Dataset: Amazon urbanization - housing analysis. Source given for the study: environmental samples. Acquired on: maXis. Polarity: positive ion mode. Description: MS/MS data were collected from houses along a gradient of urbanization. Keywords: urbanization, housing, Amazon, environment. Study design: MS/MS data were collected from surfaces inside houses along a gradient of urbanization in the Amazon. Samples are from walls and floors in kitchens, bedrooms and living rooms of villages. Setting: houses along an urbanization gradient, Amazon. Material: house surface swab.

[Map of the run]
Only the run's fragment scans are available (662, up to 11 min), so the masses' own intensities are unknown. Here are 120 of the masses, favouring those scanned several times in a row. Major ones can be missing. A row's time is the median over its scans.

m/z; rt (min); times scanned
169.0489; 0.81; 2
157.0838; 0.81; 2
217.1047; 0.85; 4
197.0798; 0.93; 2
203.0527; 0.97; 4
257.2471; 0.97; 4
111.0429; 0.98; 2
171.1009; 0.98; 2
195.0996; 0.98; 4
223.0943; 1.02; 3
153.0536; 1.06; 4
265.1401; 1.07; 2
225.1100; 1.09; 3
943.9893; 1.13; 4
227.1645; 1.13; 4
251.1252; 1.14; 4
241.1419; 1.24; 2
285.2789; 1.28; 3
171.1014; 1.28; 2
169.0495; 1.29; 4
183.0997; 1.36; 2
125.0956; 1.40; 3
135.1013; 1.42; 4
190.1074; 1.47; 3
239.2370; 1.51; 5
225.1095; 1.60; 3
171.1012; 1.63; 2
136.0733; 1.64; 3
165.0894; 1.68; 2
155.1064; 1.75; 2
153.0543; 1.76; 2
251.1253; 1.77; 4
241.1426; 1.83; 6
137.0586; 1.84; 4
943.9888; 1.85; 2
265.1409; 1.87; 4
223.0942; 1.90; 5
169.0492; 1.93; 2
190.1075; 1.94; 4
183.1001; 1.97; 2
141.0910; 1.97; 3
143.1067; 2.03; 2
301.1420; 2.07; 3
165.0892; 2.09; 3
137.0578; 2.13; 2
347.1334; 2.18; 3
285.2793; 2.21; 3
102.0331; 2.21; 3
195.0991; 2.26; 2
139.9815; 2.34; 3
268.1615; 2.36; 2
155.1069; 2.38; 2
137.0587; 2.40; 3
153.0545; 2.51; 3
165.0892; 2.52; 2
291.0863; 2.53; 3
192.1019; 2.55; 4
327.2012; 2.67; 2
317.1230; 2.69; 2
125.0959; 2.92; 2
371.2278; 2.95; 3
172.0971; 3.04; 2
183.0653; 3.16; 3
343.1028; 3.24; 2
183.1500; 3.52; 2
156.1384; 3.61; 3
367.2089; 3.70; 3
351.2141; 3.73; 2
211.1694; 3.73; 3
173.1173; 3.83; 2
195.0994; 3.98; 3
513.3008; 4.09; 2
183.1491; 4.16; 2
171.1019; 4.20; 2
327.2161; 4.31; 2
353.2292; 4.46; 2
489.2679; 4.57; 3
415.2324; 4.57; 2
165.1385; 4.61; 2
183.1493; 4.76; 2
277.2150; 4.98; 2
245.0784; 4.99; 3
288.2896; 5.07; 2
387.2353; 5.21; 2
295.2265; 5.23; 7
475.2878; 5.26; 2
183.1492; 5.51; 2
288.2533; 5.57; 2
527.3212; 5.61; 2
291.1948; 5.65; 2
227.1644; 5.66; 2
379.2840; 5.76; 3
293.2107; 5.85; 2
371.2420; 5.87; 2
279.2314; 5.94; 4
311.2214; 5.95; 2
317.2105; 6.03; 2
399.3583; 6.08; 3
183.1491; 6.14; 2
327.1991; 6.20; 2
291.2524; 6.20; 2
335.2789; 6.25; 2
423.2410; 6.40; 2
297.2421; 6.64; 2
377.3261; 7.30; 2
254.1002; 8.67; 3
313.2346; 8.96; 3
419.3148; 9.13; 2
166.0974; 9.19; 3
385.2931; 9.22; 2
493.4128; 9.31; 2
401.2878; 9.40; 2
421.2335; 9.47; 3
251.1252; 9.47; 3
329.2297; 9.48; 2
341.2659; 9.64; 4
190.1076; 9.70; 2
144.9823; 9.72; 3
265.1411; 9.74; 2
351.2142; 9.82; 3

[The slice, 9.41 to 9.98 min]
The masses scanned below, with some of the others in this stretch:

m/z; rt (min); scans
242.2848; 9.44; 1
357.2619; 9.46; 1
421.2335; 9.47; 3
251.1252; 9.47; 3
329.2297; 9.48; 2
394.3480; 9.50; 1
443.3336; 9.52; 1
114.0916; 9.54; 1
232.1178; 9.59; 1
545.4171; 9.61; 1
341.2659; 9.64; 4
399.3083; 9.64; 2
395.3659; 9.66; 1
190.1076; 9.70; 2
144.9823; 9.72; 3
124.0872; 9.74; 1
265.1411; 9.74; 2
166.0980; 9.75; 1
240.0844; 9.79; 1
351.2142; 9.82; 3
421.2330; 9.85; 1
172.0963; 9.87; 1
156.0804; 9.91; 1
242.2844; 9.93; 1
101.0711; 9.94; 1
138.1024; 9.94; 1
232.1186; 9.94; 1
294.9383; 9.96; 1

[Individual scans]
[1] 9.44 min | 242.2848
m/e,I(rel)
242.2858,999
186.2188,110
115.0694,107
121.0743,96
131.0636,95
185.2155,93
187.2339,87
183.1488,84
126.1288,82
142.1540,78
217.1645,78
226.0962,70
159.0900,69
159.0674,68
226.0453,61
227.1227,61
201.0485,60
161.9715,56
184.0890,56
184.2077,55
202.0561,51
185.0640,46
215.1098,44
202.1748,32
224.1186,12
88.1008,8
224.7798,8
Tentative composition C16H36N+.

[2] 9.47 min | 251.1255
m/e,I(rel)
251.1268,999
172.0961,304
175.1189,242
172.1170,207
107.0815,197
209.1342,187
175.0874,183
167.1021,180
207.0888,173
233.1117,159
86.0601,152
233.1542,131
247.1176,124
Tentative composition C12H20NaO4+. This spectrum alone may not be enough to confirm it. Some main peaks are unassigned, so the spectrum may be mixed.

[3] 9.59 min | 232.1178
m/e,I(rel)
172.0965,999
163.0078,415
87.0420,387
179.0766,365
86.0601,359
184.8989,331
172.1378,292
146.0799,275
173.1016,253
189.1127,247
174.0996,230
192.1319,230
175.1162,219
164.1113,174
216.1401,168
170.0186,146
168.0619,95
Neutral losses: HNCO to 189.1127, C2H4O2 to 172.0965, C6H10O4 to 86.0601. Tentative composition C10H18NO5+.

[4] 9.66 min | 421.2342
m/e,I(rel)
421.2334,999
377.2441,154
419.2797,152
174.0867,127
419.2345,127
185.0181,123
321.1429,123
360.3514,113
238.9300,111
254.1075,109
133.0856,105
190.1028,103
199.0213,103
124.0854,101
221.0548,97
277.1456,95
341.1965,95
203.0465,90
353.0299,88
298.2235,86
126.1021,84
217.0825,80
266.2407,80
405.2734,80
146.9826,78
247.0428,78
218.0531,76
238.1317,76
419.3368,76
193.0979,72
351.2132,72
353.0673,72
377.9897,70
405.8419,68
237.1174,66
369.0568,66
Neutral losses: CO2 to 377.2441. Tentatively Tri(butoxyethyl)phosphate, CCCCOCCOP(=O)(OCCOCCCC)OCCOCCCC (C18H39O7P, [M+Na]+).

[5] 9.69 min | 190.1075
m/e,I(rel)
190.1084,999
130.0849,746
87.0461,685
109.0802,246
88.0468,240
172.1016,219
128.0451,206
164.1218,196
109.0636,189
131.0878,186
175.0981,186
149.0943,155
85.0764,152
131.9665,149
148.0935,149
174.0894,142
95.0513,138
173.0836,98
Neutral losses: C2H4O2 to 130.0849. Tentative composition C8H16NO4+.

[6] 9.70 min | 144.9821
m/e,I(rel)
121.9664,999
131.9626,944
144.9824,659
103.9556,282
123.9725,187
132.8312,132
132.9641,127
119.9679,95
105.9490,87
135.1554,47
Reads as chromium adduct ion (CrC2H7NO3+). (p = 0.86)

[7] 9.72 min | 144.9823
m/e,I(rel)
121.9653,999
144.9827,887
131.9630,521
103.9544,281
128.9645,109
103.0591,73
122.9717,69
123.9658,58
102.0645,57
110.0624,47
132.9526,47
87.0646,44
Reads as chromium adduct ion (CrC2H7NO3+). A better scan would help confirm this. (p = 0.84)

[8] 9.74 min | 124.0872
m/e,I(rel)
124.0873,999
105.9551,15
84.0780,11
Tentative composition C6H10N3+. A better scan would help confirm this.

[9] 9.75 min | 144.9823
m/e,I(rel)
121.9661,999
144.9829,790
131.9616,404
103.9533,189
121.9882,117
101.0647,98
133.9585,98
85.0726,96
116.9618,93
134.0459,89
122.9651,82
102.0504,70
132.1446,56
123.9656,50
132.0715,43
Reads as chromium adduct ion (CrC2H7NO3+). A better scan would help confirm this. (p = 0.84)

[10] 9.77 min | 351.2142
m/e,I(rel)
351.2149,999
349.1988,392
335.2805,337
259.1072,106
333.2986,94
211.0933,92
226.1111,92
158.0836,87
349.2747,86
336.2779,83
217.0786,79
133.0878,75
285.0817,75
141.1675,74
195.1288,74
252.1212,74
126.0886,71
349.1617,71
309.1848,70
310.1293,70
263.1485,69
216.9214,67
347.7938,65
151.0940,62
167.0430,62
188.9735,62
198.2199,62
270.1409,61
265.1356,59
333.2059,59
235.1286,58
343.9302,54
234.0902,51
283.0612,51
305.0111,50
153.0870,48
Tentative composition C18H32NaO5+. This spectrum alone may not be enough to confirm it.

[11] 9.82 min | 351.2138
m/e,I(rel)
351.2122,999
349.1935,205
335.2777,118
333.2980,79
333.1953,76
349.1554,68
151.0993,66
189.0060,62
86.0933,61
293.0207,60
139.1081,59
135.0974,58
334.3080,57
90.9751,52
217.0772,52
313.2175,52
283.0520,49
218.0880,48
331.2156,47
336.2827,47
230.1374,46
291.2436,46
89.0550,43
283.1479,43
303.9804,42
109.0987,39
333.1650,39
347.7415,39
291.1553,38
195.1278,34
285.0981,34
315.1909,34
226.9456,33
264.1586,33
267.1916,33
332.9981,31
Neutral losses: 2 H2O to 315.1909. Tentative composition C18H32NaO5+. This spectrum alone may not be enough to confirm it.

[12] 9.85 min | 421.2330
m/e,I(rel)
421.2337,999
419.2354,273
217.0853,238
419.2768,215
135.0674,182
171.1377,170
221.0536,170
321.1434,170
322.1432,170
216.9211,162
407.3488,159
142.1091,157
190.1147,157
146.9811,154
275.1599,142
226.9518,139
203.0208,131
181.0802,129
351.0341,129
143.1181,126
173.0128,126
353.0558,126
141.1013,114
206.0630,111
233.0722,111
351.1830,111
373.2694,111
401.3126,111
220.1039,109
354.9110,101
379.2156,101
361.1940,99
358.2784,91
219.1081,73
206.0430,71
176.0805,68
Tentative composition C18H39NaO7P+. Some main peaks are unassigned, so the spectrum may be mixed.

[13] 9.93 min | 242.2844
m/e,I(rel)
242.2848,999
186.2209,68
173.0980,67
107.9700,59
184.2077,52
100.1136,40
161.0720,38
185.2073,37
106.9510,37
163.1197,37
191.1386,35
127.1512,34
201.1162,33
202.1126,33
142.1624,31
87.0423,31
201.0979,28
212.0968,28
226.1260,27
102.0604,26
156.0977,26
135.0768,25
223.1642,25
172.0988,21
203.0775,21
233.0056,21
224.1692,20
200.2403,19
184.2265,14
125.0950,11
Neutral losses: C4H8 to 186.2209. Tentative composition C16H36N+.

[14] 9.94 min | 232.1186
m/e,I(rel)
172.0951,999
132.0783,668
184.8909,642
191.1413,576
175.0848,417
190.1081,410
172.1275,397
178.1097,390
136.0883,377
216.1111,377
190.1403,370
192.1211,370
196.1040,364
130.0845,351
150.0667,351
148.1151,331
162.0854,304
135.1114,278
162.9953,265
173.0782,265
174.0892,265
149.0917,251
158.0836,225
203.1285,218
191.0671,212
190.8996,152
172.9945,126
Neutral losses: C2H2O to 190.1081. Tentative composition C10H18NO5+. This ion alone may not settle the call.

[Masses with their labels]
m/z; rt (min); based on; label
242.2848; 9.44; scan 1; tentatively C16H36N+
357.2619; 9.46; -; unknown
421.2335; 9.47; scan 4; tentatively Tri(butoxyethyl)phosphate, C18H39O7P [M+Na]+, usually a lab contaminant
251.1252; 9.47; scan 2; tentatively C12H20NaO4+ (the spectrum may be mixed)
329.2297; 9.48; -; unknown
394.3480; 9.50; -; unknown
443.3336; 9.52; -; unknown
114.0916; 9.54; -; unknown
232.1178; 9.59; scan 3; tentatively C10H18NO5+
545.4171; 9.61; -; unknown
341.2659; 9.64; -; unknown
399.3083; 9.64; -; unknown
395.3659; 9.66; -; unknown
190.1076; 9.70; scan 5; tentatively C8H16NO4+
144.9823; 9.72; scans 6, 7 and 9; probably a chromium adduct ion
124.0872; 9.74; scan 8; tentatively C6H10N3+
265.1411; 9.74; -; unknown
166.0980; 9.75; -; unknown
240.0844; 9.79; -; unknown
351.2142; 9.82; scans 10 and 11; tentatively C18H32NaO5+
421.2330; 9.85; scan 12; tentatively C18H39NaO7P+ (the spectrum may be mixed)
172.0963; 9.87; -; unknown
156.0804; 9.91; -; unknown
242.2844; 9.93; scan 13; tentatively C16H36N+
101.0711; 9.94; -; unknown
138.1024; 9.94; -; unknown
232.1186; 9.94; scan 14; tentatively C10H18NO5+
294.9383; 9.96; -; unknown